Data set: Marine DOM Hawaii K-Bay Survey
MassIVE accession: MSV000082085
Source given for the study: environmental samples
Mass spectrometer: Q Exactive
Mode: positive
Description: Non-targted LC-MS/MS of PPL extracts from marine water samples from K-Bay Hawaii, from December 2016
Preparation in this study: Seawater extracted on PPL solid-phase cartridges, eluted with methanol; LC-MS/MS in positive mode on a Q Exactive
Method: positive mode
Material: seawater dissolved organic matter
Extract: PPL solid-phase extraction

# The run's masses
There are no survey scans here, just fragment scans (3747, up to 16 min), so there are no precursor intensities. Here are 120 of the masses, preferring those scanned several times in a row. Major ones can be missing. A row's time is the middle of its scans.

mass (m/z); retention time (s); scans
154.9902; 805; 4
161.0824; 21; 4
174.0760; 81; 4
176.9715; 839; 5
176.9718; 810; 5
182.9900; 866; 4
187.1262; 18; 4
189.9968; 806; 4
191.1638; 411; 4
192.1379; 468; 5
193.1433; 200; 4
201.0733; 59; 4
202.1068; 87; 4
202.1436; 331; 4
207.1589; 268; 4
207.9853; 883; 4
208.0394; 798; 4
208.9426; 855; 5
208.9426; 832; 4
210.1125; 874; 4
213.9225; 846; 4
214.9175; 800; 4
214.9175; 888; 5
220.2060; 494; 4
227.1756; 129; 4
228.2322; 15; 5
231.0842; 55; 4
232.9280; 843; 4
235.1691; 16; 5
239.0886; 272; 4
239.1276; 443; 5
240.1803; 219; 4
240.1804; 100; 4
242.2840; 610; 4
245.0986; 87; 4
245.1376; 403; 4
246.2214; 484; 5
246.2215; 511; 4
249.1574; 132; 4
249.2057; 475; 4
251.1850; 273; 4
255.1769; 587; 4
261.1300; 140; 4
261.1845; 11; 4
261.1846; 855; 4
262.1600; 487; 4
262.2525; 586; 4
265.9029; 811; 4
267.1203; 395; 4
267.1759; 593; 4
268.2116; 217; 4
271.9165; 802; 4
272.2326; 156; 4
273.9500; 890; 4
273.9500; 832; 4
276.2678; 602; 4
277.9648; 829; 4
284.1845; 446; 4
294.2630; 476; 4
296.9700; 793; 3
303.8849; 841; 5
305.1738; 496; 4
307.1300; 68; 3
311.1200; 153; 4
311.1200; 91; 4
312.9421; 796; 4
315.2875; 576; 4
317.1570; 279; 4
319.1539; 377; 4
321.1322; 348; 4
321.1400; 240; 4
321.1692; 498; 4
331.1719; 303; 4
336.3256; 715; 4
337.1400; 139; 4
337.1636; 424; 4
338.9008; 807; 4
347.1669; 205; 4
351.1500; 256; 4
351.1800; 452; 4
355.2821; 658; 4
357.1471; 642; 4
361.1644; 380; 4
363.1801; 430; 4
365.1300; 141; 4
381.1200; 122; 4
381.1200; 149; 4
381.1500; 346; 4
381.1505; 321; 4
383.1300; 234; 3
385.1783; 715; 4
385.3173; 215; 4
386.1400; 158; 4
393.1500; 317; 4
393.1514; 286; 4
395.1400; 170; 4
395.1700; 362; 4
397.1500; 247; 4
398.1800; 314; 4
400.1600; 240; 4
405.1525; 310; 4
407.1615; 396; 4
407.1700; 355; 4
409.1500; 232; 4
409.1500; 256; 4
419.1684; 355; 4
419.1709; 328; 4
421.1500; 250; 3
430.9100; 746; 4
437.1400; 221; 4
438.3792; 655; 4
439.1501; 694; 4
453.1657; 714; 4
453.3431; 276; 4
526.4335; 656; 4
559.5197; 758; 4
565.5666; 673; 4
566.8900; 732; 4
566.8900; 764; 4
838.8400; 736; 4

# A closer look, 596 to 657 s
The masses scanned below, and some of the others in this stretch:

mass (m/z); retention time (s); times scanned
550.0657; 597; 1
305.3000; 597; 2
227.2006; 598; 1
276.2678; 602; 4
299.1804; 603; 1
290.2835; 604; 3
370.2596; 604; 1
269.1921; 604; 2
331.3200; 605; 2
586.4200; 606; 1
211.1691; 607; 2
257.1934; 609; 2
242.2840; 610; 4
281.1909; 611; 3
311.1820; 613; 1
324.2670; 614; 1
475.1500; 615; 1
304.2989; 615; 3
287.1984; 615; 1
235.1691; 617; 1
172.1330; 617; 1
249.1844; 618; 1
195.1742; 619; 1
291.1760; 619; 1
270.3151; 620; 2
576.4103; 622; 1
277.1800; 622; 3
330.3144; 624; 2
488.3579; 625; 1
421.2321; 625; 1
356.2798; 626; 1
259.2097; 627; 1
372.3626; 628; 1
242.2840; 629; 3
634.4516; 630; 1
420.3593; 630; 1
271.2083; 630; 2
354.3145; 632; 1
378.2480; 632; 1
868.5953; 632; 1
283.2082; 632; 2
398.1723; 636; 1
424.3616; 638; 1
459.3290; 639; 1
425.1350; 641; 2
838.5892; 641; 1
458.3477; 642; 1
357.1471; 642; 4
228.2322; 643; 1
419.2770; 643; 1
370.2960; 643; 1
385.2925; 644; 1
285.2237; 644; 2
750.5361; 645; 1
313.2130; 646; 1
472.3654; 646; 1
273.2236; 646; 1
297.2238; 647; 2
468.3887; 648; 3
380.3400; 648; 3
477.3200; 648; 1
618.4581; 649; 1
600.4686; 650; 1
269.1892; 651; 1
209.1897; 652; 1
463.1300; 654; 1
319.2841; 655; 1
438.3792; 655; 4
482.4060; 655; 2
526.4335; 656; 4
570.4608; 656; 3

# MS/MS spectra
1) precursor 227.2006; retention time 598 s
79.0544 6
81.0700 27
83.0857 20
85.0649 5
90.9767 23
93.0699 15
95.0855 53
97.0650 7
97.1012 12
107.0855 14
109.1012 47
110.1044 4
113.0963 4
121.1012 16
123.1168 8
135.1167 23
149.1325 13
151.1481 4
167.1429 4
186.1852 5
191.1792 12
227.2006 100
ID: Small ions: 151.1481 C11H19+, 123.1168 C9H15+, 109.1012 C8H13+, 97.1012 C7H13+, 95.0855 C7H11+, 83.0857 C6H11+, 81.0700 C6H9+.

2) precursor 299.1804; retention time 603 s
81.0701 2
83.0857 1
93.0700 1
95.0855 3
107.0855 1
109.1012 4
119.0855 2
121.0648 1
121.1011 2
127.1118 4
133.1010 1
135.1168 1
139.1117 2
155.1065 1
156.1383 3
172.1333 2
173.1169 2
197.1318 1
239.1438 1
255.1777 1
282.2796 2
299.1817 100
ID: Small ions: 135.1168 C10H15+, 133.1010 C10H13+, 121.1011 C9H13+, 119.0855 C9H11+, 109.1012 C8H13+, 107.0855 C8H11+, 95.0855 C7H11+, 93.0700 C7H9+, 83.0857 C6H11+, 81.0701 C6H9+.

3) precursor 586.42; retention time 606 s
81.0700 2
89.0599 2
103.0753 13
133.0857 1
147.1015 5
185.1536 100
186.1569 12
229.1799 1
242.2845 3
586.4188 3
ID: Unassigned.

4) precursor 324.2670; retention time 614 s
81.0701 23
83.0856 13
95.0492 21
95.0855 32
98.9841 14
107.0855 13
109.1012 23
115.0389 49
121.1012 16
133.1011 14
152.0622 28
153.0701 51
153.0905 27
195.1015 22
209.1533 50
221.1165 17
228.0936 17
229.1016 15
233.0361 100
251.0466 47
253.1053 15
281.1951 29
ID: Small ions: 133.1011 C10H13+, 121.1012 C9H13+, 115.0389 C5H7O3+, 109.1012 C8H13+, 107.0855 C8H11+, 95.0855 C7H11+, 83.0856 C6H11+, 81.0701 C6H9+.

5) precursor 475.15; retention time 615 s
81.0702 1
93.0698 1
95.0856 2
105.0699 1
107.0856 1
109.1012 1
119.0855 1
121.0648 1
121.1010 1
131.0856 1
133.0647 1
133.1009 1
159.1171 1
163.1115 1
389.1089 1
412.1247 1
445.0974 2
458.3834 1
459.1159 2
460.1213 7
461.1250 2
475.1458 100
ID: Small ions: 159.1171 C12H15+, 133.1009 C10H13+, 131.0856 C10H11+, 121.1010 C9H13+, 119.0855 C9H11+, 109.1012 C8H13+, 107.0856 C8H11+, 105.0699 C8H9+, 95.0856 C7H11+, 93.0698 C7H9+, 81.0702 C6H9+.

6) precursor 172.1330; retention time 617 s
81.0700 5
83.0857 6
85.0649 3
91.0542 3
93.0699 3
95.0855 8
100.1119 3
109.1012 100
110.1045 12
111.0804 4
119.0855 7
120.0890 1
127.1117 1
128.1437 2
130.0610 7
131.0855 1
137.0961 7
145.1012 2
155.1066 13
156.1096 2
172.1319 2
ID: Small ions: 109.1012 C8H13+, 95.0855 C7H11+, 83.0857 C6H11+, 81.0700 C6H9+.

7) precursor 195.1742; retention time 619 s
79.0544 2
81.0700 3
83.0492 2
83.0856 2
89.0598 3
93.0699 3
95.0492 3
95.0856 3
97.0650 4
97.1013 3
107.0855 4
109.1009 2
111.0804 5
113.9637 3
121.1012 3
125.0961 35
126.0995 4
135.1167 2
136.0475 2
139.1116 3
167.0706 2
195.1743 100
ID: Small ions: 135.1167 C10H15+, 121.1012 C9H13+, 109.1009 C8H13+, 107.0855 C8H11+, 97.1013 C7H13+, 95.0856 C7H11+, 93.0699 C7H9+, 81.0700 C6H9+.

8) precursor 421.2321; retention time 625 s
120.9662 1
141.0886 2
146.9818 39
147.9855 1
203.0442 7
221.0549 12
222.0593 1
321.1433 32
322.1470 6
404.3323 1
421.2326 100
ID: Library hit: Tri(butoxyethyl)phosphate; C18H39O7P; [M+Na]+; CCCCOCCOP(=O)(OCCOCCCC)OCCOCCCC. Class: Organic phosphoric acids and derivatives.
Fragment ions: m/z 141.0886 C6H14NaO2+; m/z 146.9818 C2H5NaO4P+; m/z 203.0442 C6H13NaO4P+; m/z 221.0549 C6H15NaO5P+; m/z 321.1433 C12H27NaO6P+; m/z 421.2326 C18H39NaO7P+ (precursor)

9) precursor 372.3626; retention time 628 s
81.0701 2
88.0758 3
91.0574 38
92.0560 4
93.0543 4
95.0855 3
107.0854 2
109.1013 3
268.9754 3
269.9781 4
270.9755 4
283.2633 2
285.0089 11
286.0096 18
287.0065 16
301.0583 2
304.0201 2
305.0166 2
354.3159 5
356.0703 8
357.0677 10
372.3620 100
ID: Small ions: 109.1013 C8H13+, 107.0854 C8H11+, 95.0855 C7H11+, 93.0543 C3H9O3+, 88.0758 C4H10NO+, 81.0701 C6H9+.

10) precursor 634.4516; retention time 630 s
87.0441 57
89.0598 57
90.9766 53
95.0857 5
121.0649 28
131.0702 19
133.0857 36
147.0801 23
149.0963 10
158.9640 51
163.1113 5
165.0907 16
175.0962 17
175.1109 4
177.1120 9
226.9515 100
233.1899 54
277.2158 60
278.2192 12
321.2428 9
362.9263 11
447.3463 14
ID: Small ions: 89.0598 C4H9O2+, 87.0441 C4H7O2+. Commonly read as 89.0598 (polyethylene glycol unit), though other structures fit.

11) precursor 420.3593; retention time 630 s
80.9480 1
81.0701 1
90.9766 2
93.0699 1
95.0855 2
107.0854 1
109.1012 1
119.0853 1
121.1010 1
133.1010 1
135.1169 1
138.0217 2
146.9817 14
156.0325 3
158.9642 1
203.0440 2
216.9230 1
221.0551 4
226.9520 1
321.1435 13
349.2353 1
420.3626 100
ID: Small ions: 135.1169 C10H15+, 133.1010 C10H13+, 121.1010 C9H13+, 119.0853 C9H11+, 109.1012 C8H13+, 107.0854 C8H11+, 95.0855 C7H11+, 93.0699 C7H9+, 81.0701 C6H9+.

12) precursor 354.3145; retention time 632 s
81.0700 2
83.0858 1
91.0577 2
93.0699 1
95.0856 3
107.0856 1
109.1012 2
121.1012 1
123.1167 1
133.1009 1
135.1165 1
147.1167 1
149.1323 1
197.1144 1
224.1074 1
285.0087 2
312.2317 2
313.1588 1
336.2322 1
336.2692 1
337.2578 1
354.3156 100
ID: Small ions: 149.1323 C11H17+, 147.1167 C11H15+, 135.1165 C10H15+, 133.1009 C10H13+, 123.1167 C9H15+, 121.1012 C9H13+, 109.1012 C8H13+, 107.0856 C8H11+, 95.0856 C7H11+, 93.0699 C7H9+, 83.0858 C6H11+, 81.0700 C6H9+.

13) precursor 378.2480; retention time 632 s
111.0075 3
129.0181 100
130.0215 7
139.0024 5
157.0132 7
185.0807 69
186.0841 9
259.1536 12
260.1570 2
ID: [M+NH4]+, C18H32O7, CCCCOC(=O)CC(O)(CC(=O)OCCCC)C(=O)OCCCC, Tributyl citrate [level 2] Regioisomers cannot be ruled out by MS2. Belongs to Carboxylic acids and derivatives.
Fragment ions: m/z 111.0075 C5H3O3+; m/z 129.0181 C5H5O4+; m/z 157.0132 C6H5O5+; m/z 185.0807 C9H13O4+; m/z 259.1536 C13H23O5+

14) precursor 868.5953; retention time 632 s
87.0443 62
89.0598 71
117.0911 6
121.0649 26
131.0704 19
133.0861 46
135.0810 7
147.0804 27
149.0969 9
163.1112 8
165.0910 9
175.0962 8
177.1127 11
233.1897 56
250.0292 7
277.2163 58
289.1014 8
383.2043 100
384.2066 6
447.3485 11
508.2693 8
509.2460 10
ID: Small ions: 149.0969 C10H13O+, 89.0598 C4H9O2+, 87.0443 C4H7O2+. Commonly read as 89.0598 (polyethylene glycol unit), though other structures fit.

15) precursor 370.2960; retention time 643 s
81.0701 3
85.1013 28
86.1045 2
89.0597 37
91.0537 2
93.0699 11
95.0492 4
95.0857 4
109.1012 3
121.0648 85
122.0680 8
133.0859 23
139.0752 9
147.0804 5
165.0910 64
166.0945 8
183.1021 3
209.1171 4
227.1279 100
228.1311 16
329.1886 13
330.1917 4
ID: C21H36O4, [M+NH4]+: MG 18:3 or an isomer (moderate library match). Double-bond position and branching are not determined.
Fragment ions: m/z 85.1013 C6H13+; m/z 93.0699 C7H9+; m/z 95.0492 C6H7O+; m/z 121.0648 C8H9O+; m/z 139.0752 C8H11O2+; m/z 147.0804 C10H11O+; m/z 165.0910 C10H13O2+; m/z 183.1021 C10H15O3+; m/z 227.1279 C12H19O4+

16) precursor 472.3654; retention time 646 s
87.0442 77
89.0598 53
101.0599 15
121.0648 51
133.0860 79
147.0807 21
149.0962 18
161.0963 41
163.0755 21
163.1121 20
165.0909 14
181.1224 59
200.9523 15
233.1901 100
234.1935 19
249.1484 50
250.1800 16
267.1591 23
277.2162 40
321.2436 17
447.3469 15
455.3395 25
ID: Small ions: 89.0598 C4H9O2+, 87.0442 C4H7O2+. Commonly read as 89.0598 (polyethylene glycol unit), though other structures fit.

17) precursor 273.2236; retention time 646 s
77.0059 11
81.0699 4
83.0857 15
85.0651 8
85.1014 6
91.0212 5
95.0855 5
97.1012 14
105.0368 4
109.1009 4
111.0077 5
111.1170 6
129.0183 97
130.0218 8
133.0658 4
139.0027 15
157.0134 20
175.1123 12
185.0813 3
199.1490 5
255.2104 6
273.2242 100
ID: Small ions: 111.1170 C8H15+, 97.1012 C7H13+, 85.1014 C6H13+, 83.0857 C6H11+.

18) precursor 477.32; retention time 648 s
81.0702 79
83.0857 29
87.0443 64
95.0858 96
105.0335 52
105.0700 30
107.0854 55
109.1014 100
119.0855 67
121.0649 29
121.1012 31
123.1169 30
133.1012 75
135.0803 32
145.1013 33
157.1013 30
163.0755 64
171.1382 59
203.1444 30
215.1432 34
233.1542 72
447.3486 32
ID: Small ions: 157.1013 C12H13+, 145.1013 C11H13+, 133.1012 C10H13+, 123.1169 C9H15+, 121.1012 C9H13+, 119.0855 C9H11+, 109.1014 C8H13+, 107.0854 C8H11+, 105.0700 C8H9+, 95.0858 C7H11+, 87.0443 C4H7O2+, 83.0857 C6H11+, 81.0702 C6H9+.

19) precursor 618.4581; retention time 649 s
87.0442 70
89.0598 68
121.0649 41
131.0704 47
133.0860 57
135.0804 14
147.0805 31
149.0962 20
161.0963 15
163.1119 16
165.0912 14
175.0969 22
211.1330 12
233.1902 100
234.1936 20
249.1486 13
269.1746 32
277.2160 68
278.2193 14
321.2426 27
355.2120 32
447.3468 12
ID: Small ions: 89.0598 C4H9O2+, 87.0442 C4H7O2+. Commonly read as 89.0598 (polyethylene glycol unit), though other structures fit.

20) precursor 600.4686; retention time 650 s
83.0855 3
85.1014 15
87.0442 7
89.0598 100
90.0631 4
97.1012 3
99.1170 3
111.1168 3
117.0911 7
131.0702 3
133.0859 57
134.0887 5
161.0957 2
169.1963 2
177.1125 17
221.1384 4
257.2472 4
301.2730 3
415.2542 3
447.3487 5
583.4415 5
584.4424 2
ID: [M+NH4]+ of C30H62O10. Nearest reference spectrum Polidocanol, CCCCCCCCCCCCOCCOCCOCCOCCOCCOCCOCCOCCOCCO; the fit is partial, so an isomer is as likely. Chain isomers are possible. Class: Organic oxygen compounds > Organooxygen compounds.
Fragment ions: m/z 83.0855 C6H11+; m/z 85.1014 C6H13+; m/z 87.0442 C4H7O2+; m/z 89.0598 C4H9O2+; m/z 97.1012 C7H13+; m/z 99.1170 C7H15+; m/z 111.1168 C8H15+; m/z 117.0911 C6H13O2+; m/z 131.0702 C6H11O3+; m/z 133.0859 C6H13O3+; m/z 169.1963 C12H25+; m/z 177.1125 C8H17O4+; m/z 221.1384 C10H21O5+; m/z 257.2472 C16H33O2+; m/z 301.2730 C18H37O3+; m/z 415.2542 C18H39O10+; m/z 583.4415 C30H63O10+ (NH3 lost)

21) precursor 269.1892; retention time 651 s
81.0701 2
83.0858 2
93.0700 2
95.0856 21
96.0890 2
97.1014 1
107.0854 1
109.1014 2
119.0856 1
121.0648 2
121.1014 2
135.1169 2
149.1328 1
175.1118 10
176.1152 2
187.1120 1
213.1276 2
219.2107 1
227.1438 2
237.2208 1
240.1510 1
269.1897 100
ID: Small ions: 149.1328 C11H17+, 135.1169 C10H15+, 121.1014 C9H13+, 119.0856 C9H11+, 109.1014 C8H13+, 107.0854 C8H11+, 97.1014 C7H13+, 95.0856 C7H11+, 93.0700 C7H9+, 83.0858 C6H11+, 81.0701 C6H9+.

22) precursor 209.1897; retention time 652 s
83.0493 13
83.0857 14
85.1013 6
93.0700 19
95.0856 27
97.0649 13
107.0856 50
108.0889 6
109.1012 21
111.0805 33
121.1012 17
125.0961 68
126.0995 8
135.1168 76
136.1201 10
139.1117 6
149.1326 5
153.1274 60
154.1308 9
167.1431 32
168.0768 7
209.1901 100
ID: [M+H-H2O]+ of 2,4,7,9-Tetramethyl-5-decyne-4,7-diol (C14H26O2); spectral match. CC(C)CC(C)(O)C#CC(C)(O)CC(C)C Regioisomers cannot be ruled out by MS2.
Fragment ions: m/z 83.0493 C5H7O+; m/z 83.0857 C6H11+; m/z 85.1013 C6H13+; m/z 93.0700 C7H9+; m/z 95.0856 C7H11+; m/z 97.0649 C6H9O+; m/z 107.0856 C8H11+; m/z 109.1012 C8H13+; m/z 111.0805 C7H11O+ (C7H14 lost); m/z 121.1012 C9H13+ (C5H12O lost); m/z 125.0961 C8H13O+ (C6H12 lost); m/z 135.1168 C10H15+ (C4H10O lost); m/z 139.1117 C9H15O+ (C5H10 lost); m/z 149.1326 C11H17+ (C3H8O lost); m/z 153.1274 C10H17O+ (C4H8 lost); m/z 167.1431 C11H19O+ (C3H6 lost); m/z 209.1901 C14H25O+ (precursor)

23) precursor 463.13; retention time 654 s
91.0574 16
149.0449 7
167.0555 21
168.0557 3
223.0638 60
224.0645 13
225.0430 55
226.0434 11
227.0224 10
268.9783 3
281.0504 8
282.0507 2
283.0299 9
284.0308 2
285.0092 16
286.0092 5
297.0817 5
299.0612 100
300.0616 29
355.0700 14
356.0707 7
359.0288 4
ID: [M+H-2H2O]+ of C23H25F3N2O5S; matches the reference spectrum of CC1CN(c2ccc(OC(F)(F)F)cc2)CC(C)N1S(=O)(=O)c1cccc2c1CC(C(=O)O)C2. Isomers are not excluded.
Fragment ions: m/z 91.0574 C4H11S+; m/z 359.0288 C17H9F2N2O3S+

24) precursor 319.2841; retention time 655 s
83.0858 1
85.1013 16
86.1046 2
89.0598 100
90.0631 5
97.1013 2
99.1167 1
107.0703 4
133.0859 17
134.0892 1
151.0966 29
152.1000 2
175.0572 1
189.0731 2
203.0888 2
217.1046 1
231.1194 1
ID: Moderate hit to Triethylene Glycol Monododecyl Ether, C(O)COCCOCCOCCCCCCCCCCCC; C18H38O4 as [M+H]+. The formula is firmer than the structure. Branching and double-bond position are not determined by this spectrum.
Fragment ions: m/z 85.1013 C6H13+; m/z 97.1013 C7H13+; m/z 99.1167 C7H15+; m/z 107.0703 C4H11O3+; m/z 151.0966 C6H15O4+

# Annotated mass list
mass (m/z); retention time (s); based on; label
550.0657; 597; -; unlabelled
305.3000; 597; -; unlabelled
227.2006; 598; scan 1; unlabelled
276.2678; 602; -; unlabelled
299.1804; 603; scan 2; unlabelled
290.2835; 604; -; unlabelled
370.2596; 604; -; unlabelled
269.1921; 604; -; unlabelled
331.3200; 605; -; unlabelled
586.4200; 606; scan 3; unlabelled
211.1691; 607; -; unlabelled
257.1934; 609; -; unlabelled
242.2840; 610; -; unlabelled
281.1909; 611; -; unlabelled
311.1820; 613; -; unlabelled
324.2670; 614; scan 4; unlabelled
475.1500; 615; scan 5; unlabelled
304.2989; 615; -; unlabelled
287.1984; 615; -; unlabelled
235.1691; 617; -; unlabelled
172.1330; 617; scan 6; unlabelled
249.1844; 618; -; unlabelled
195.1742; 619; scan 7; unlabelled
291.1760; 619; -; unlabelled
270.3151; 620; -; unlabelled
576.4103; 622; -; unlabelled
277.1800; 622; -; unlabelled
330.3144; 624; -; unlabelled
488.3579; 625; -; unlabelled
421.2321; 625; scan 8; putatively Tri(butoxyethyl)phosphate, C18H39O7P [M+Na]+, usually a lab contaminant
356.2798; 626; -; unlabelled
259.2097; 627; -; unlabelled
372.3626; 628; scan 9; unlabelled
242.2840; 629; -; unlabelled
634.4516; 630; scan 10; unlabelled
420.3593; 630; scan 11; unlabelled
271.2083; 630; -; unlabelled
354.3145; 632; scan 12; unlabelled
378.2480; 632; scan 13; putatively Tributyl citrate, C18H32O7 [M+NH4]+, usually a lab contaminant
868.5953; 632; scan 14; unlabelled
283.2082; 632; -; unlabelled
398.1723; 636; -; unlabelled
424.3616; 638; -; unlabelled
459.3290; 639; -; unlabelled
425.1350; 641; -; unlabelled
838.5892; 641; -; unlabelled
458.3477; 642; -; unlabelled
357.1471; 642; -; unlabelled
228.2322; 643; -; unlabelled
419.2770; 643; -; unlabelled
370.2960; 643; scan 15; tentatively MG 18:3 or an isomer, C21H36O4 [M+NH4]+
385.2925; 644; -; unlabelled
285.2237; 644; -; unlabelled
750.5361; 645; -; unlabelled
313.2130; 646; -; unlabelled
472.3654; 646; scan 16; unlabelled
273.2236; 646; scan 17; unlabelled
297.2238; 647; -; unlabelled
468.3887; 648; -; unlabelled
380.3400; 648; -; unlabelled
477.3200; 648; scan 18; unlabelled
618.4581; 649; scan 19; unlabelled
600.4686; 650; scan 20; tentatively Polidocanol or an isomer, C30H62O10 [M+NH4]+, usually a lab contaminant
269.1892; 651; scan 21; unlabelled
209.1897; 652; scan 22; putatively 2,4,7,9-Tetramethyl-5-decyne-4,7-diol, C14H26O2 [M+H-H2O]+, usually a lab contaminant
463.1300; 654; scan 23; putatively CC1CN(c2ccc(OC(F)(F)F)cc2)CC(C)N1S(=O)(=O)c1cccc2c1CC(C(=O)O)C2, C23H25F3N2O5S [M+H-2H2O]+
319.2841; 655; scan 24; tentatively Triethylene Glycol Monododecyl Ether or an isomer, C18H38O4 [M+H]+, usually a lab contaminant
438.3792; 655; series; likely a PEG-type polymer or detergent, one of a series with steps of C2H4O
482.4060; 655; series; likely a PEG-type polymer or detergent, one of a series with steps of C2H4O
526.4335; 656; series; likely a PEG-type polymer or detergent, one of a series with steps of C2H4O
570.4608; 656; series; likely a PEG-type polymer or detergent, one of a series with steps of C2H4O